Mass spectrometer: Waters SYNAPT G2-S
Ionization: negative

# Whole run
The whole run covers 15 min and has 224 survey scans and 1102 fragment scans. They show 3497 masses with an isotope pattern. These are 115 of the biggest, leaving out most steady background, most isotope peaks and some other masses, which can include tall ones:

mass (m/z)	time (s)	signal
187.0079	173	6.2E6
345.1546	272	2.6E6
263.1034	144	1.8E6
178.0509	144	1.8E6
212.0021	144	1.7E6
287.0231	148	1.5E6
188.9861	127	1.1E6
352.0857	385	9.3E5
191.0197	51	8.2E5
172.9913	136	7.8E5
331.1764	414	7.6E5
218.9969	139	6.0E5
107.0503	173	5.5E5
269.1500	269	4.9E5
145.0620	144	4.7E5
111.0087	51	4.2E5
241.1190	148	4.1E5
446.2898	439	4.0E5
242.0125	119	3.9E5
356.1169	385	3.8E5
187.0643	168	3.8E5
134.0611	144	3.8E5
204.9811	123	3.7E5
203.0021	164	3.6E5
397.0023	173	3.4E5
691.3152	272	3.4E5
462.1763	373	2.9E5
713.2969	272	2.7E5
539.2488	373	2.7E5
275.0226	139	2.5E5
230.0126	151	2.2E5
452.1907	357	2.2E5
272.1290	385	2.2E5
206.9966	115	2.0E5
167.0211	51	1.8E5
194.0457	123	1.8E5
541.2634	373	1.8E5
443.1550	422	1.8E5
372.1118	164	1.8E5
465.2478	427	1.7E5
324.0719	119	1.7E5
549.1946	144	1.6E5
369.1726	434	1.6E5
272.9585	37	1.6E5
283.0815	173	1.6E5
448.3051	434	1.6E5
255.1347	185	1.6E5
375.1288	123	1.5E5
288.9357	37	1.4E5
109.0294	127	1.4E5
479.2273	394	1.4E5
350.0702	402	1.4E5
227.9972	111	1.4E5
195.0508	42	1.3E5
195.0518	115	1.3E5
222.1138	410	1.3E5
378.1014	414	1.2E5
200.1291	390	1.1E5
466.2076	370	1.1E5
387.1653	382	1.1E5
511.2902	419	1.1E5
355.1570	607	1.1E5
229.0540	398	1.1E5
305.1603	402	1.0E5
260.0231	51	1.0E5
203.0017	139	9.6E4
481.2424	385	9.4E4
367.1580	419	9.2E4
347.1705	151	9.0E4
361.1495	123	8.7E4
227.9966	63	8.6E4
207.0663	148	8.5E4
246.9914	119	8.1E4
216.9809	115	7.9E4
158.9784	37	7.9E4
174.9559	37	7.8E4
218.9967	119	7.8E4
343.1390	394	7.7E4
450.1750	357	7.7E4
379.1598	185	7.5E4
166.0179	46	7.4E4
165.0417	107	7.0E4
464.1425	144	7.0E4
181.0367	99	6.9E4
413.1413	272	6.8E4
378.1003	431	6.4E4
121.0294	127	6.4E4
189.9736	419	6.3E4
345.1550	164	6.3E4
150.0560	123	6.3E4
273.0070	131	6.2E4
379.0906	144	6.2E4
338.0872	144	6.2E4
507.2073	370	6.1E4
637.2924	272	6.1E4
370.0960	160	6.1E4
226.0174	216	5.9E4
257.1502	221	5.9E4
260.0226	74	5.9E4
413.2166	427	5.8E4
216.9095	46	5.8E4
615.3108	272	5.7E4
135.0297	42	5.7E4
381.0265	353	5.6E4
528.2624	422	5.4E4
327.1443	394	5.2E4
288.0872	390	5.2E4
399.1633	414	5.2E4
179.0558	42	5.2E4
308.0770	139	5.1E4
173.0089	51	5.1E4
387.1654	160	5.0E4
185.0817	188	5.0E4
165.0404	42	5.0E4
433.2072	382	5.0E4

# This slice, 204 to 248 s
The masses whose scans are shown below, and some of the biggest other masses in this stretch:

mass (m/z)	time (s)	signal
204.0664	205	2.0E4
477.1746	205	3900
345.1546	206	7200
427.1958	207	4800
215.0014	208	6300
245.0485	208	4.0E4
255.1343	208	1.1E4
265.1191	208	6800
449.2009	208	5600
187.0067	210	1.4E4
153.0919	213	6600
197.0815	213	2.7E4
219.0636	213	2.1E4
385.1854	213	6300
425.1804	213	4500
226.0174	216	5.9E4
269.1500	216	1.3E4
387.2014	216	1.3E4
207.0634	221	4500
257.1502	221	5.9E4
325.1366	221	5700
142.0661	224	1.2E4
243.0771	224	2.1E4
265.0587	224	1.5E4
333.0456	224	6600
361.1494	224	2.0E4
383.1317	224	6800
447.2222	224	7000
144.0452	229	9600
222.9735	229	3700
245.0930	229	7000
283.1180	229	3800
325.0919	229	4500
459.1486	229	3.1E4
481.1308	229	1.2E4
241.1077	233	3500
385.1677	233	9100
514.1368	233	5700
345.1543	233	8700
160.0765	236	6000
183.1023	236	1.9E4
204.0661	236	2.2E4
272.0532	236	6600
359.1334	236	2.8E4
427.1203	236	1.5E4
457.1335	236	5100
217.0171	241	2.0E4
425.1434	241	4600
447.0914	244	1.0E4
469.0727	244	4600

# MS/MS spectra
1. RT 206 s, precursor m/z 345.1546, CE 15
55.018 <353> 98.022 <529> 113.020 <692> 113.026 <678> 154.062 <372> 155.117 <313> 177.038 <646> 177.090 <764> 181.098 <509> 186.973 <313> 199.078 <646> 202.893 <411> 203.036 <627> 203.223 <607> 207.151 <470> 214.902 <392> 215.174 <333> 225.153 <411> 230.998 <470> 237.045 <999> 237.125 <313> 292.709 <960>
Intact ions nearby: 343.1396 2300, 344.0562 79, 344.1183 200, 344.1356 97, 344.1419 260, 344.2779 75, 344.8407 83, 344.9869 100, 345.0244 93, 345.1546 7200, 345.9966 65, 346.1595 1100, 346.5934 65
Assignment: Ion formula probably C16H25O8-. This scan alone may not settle the call. Much of the strong signal is not assigned to this ion.

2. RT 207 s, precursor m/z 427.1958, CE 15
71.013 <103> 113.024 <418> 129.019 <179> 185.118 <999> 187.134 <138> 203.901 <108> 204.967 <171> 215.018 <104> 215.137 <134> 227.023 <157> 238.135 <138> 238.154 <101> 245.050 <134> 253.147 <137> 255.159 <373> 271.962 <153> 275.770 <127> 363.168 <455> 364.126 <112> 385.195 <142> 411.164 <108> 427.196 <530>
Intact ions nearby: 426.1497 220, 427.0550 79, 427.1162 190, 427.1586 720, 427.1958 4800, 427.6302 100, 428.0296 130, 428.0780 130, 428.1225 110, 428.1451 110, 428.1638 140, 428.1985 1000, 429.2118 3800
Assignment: No formula scored well. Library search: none.

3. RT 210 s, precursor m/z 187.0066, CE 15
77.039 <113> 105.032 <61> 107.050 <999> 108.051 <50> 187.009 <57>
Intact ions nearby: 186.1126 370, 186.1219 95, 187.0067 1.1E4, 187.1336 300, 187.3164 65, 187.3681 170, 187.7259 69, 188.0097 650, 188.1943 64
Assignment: Likely p-Cresol sulfate, Cc1ccc(OS(=O)(=O)O)cc1 (C7H8O4S, [M-H]-). This scan alone may not settle the call.
Ranked candidates for C7H8O4S [M-H]-: 0.78 p-Cresol sulfate, Cc1ccc(OS(=O)(=O)O)cc1 | 0.22 something else
Fragment ions: 77.039 C6H5- loss of CH2O4S | 107.050 C7H7O- (*Oc1ccc(C)cc1) | 187.009 C7H7O4S- (precursor)

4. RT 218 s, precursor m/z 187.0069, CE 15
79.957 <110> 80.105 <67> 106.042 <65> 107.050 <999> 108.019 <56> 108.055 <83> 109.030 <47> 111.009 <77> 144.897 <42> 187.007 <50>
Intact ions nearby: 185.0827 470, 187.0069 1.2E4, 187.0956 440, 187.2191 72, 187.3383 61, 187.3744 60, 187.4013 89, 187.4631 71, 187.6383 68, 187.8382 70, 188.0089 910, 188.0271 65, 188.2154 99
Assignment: Likely p-Cresol sulfate, Cc1ccc(OS(=O)(=O)O)cc1 (C7H8O4S, [M-H]-). Class: Organic sulfuric acids and derivatives.
Ranked candidates for C7H8O4S [M-H]-: 0.82 p-Cresol sulfate, Cc1ccc(OS(=O)(=O)O)cc1 | 0.18 something else
Fragment ions: 107.050 C7H7O- (*Oc1ccc(C)cc1) | 109.030 C6H5O2- loss of CH2O2S | 111.009 C5H3O3- loss of C2H4OS | 187.007 C7H7O4S- (precursor)

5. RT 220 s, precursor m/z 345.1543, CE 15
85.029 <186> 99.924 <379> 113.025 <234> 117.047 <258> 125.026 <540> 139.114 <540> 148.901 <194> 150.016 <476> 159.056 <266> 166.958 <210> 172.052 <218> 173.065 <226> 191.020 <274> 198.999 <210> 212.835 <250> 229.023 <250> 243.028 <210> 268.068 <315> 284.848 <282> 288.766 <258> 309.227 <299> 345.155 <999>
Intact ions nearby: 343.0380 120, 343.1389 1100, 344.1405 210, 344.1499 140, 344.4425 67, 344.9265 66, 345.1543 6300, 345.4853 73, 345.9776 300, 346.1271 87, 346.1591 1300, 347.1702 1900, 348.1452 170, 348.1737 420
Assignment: Ion formula probably C16H25O8-. This scan alone may not settle the call. Much of the strong signal is not assigned to this ion.

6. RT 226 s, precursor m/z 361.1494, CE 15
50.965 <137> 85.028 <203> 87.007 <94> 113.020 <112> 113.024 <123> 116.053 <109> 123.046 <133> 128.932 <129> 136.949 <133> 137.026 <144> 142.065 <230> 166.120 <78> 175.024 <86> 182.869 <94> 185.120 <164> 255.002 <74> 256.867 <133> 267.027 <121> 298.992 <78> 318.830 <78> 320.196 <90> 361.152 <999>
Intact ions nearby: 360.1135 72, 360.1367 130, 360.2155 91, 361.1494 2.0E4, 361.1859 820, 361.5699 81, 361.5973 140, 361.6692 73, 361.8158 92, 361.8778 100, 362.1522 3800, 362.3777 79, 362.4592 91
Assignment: Ion formula probably C16H25O9-.

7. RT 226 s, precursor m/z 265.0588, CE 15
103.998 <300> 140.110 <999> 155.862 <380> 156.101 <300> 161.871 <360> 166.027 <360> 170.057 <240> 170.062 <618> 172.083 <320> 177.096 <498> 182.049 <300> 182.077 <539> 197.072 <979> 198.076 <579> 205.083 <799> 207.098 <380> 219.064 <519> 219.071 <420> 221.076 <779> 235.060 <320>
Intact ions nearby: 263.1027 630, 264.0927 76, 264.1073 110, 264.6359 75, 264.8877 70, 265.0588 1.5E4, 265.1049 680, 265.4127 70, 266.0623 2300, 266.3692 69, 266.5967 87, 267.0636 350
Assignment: Composition C13H10N2NaO3-; not identified further. This ion alone may not settle the call. Much of the strong signal is not assigned to this ion.

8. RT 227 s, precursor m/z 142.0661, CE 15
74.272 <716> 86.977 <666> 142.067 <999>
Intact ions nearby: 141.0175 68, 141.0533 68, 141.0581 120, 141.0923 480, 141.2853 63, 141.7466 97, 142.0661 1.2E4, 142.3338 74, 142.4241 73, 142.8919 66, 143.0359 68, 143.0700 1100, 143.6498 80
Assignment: Appears at about the same time as scan 6, whose fragments include this mass, so it may be a piece formed before the scan. Without that clue: Composition C10H8N-; not identified further. This scan alone may not settle the call. Much of the strong signal is not assigned to this ion.

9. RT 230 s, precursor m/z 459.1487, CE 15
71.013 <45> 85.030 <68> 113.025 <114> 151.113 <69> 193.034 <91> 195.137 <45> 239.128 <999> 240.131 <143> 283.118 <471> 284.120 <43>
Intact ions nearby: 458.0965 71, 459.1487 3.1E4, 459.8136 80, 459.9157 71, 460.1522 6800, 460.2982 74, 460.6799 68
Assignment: Ion formula probably C20H27O12-. This scan alone may not settle the call.
Fragment ions: 71.013 C3H3O2- | 85.030 C4H5O2- | 113.025 C5H5O3- | 151.113 C10H15O- | 193.034 C6H9O7- | 239.128 C13H19O4- | 283.118 C14H19O6- loss of C6H8O6

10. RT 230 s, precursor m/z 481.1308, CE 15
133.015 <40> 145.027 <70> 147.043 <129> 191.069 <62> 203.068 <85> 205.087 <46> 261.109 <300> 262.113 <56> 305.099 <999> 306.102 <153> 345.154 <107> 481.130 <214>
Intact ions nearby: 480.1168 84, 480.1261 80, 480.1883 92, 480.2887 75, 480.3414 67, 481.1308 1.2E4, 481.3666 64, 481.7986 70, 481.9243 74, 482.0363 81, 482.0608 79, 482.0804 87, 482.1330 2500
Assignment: Ion formula probably C20H26NaO12-. This ion alone may not settle the call.
Fragment ions: 133.015 C4H5O5- | 145.027 C7H6NaO2- | 147.043 C7H8NaO2- | 191.069 C9H12NaO3- | 203.068 C10H12NaO3- | 205.087 C12H13O3- | 261.109 C13H18NaO4- | 305.099 C14H18NaO6- loss of C6H8O6 | 481.130 C20H26NaO12- (precursor)

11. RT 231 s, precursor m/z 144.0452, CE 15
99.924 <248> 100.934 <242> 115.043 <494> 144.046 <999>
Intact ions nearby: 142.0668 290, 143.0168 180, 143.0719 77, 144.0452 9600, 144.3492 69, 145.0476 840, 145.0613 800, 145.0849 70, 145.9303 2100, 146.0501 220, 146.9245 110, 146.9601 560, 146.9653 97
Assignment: Likely formula C9H7NO ([M-H]-, ion C9H6NO-).
Ranked candidates for C9H7NO [M-H]-: 0.09 Indole-4-carboxaldehyde, O=Cc1cccc2[nH]ccc12 | 0.06 3-formylcyclohepta-2,4,6-triene-1-carbonitrile, N#CC1C=CC=CC(C=O)=C1 | 0.85 something else

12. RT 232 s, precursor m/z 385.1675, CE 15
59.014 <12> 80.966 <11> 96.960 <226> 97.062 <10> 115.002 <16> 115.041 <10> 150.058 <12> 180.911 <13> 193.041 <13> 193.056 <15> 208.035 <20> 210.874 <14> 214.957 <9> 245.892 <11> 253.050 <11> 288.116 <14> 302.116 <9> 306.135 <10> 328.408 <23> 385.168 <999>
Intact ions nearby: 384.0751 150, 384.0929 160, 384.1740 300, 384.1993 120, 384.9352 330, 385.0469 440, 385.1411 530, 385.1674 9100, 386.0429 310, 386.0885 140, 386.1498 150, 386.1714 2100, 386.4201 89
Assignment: Likely formula C19H30O6S ([M-H]-, ion C19H29O6S-). This scan alone may not settle the call.
Ranked candidates for C19H30O6S [M-H]-: 0.09 CC12CCC(OS(=O)(=O)O)CC1=CCC1C2CCC2(C)C(O)C(O)CC12 | 0.07 CC12CCC3C(CCC4C(O)C(OS(=O)(=O)O)CCC43C)C1CCC2=O | 0.07 11-beta-Hydroxyandrosterone-3-sulfate, CC12CC(O)C3C(CCC4CC(OS(=O)(=O)O)CCC43C)C1CCC2=O | 0.03 CC12CCC(O)CC1=CC(O)C1C2CCC2(C)C(OS(=O)(=O)O)CCC12 | 0.74 something else
Fragment ions: 59.014 C2H3O2- | 80.966 HO3S- | 96.960 HO4S- | 115.041 C5H7O3- | 385.168 C19H29O6S- (precursor)

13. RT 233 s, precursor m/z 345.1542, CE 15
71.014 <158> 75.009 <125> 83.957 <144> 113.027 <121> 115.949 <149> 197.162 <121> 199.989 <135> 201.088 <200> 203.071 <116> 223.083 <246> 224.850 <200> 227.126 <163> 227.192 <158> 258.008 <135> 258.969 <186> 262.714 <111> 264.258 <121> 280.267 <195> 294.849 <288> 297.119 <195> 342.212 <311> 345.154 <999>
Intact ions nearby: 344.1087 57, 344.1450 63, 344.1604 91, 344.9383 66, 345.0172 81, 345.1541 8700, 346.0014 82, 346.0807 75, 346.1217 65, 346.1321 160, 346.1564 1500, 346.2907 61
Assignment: Ion formula probably C16H25O8-. This scan alone may not settle the call. Much of the strong signal is not assigned to this ion.

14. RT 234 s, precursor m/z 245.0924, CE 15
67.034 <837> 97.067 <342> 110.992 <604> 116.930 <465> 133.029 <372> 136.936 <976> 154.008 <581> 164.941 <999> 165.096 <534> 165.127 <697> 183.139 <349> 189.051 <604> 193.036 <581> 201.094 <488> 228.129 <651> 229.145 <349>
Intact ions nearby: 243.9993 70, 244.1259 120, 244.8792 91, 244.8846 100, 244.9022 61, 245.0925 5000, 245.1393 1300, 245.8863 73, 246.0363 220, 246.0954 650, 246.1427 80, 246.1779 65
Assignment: Composition C13H13N2O3-; not identified further. This scan alone may not settle the call. Much of the strong signal is not assigned to this ion.

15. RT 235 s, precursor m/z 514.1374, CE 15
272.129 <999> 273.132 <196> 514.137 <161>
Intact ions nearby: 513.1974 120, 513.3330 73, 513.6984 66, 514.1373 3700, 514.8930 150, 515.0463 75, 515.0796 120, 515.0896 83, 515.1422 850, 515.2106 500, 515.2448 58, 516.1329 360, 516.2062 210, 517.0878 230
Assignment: Formula candidates: C22H28NO11S-, score 0.15. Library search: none.

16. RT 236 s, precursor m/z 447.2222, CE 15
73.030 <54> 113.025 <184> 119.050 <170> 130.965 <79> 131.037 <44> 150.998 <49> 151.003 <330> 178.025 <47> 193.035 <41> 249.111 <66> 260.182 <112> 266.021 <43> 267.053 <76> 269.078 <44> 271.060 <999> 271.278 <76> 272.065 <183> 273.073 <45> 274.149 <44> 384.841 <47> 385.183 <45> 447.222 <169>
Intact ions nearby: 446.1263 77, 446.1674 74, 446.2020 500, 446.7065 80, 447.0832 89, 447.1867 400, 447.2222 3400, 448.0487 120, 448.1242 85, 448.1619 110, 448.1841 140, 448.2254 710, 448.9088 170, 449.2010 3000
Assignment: No formula scored well. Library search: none.

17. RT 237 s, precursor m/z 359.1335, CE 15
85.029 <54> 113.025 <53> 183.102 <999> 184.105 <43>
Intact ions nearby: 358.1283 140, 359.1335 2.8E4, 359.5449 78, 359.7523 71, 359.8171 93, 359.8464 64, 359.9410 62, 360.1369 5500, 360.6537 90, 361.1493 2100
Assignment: Ion formula probably C16H23O9-. This scan alone may not settle the call.
Fragment ions: 85.029 C4H5O2- | 113.025 C5H5O3- | 183.102 C10H15O3- loss of C6H8O6

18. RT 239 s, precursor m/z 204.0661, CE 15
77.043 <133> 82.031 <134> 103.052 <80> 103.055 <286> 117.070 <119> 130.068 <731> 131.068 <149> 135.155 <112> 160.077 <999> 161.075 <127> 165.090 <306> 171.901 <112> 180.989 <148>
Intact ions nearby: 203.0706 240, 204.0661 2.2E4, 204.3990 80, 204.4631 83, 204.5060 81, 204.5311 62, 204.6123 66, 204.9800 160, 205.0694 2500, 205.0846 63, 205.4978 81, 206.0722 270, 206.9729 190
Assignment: Composition C11H10NO3-; not identified further. This scan alone may not settle the call. Much of the strong signal is not assigned to this ion.

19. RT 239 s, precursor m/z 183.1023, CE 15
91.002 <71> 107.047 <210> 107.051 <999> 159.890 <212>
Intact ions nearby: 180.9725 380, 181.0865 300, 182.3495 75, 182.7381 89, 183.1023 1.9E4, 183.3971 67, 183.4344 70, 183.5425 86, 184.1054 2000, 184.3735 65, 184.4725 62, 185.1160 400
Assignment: Appears at about the same time as scan 17, which has this ion among its fragments, so it may be a piece broken off in the ion source. Without that clue: Ion formula probably C10H15O3-.
Fragment ions: 107.051 C7H7O- loss of C3H8O2

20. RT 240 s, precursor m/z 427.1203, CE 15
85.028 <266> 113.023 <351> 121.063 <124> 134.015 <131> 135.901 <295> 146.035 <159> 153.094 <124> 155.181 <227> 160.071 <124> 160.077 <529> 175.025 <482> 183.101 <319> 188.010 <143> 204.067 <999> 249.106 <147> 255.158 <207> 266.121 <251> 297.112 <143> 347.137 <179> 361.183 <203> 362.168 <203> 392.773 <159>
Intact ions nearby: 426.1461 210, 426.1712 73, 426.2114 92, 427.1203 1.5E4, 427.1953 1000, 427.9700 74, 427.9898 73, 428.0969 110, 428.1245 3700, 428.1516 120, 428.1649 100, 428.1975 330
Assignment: Ion formula probably C17H24NaO11-. This ion alone may not settle the call.

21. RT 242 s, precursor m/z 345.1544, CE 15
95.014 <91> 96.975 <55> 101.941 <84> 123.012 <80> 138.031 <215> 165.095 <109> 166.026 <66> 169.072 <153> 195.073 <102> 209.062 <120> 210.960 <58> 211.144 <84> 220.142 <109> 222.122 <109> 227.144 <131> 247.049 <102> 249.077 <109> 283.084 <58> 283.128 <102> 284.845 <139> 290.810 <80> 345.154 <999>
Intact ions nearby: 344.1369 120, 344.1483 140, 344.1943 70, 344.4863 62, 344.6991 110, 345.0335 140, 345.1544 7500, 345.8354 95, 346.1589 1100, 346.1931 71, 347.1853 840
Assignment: Ion formula probably C16H25O8-. This scan alone may not settle the call.

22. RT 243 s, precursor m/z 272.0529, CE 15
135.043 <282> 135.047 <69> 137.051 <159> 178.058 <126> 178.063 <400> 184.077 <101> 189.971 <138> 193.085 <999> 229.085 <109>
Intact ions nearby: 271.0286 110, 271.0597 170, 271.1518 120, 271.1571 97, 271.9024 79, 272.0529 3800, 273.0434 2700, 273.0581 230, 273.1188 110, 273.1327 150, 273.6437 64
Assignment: Formula candidates: C10H14N3O2S2-, score 0.55. Top candidate: [M-H]- of C10H15N3O2S2. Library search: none.

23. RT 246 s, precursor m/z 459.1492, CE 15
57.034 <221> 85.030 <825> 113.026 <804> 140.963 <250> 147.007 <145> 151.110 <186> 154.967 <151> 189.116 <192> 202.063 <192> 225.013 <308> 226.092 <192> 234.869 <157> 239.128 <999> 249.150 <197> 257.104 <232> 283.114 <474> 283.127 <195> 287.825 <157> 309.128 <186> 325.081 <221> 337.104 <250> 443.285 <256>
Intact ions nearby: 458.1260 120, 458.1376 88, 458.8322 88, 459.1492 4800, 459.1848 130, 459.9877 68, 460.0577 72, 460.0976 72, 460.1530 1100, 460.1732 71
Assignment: Ion formula probably C20H27O12-. This scan alone may not settle the call.

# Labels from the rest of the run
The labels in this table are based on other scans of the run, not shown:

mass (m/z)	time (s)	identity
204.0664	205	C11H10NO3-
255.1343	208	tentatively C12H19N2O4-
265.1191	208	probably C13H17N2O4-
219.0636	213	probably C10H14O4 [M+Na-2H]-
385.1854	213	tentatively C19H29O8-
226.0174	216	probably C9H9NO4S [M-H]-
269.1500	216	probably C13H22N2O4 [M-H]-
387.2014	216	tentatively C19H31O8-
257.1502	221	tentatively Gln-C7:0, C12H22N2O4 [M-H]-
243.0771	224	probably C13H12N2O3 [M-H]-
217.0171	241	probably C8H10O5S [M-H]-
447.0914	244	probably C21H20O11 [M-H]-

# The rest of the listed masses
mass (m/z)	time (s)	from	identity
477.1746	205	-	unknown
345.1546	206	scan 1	tentatively C16H25O8- (the spectrum may be mixed)
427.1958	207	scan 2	unknown
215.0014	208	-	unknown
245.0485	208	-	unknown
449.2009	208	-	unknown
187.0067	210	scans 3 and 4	likely p-Cresol sulfate, C7H8O4S [M-H]-
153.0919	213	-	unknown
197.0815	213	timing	probably [M-H]- of the molecule that gives 219.0636 (C10H14O4)
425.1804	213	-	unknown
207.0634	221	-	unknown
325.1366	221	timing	probably [M-H+HCOONa]- of the molecule that gives 257.1502 (tentatively Gln-C7:0)
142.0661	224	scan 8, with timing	C10H8N-, probably an in-source fragment of the molecule that gives 361.1494 (tentatively C16H25O9-)
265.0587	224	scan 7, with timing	probably [M+Na-2H]- of the molecule that gives 243.0771 (C13H12N2O3)
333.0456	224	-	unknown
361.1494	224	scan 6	tentatively C16H25O9-
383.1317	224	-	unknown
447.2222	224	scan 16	unknown
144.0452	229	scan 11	probably C9H7NO [M-H]-
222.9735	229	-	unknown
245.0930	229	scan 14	probably C13H13N2O3- (the spectrum may be mixed)
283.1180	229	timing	probably an in-source fragment of the molecule that gives 459.1486 (tentatively C20H27O12-)
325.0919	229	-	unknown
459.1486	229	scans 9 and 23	tentatively C20H27O12-
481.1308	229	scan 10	tentatively C20H26NaO12-
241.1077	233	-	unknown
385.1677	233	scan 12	probably C19H30O6S [M-H]-
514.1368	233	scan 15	unknown
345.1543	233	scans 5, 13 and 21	tentatively C16H25O8- (the spectrum may be mixed)
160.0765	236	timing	probably an in-source fragment of the molecule that gives 204.0661 (C11H10NO3-)
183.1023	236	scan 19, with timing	C10H15O3-, probably an in-source fragment of the molecule that gives 427.1203 (tentatively C17H24NaO11-)
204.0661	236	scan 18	probably C11H10NO3- (the spectrum may be mixed)
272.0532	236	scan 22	unknown
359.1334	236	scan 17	tentatively C16H23O9-
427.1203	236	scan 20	tentatively C17H24NaO11-
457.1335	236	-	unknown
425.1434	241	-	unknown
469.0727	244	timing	probably [M+Na-2H]- of the molecule that gives 447.0914 (C21H20O11)

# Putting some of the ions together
- At 213 s, 2 masses probably come from one molecule, C10H14O4: 219.0636 [M+Na-2H]- and 197.0815 [M-H]-.
- At 221 s, 2 masses probably come from one molecule, tentatively Gln-C7:0 (C12H22N2O4): 257.1502 [M-H]- and 325.1366 [M-H+HCOONa]-.
- At 224 s, 2 masses probably come from one molecule, C13H12N2O3: 243.0771 [M-H]- and 265.0587 [M+Na-2H]-.
- At 244 s, 2 masses probably come from one molecule, C21H20O11: 447.0914 [M-H]- and 469.0727 [M+Na-2H]-.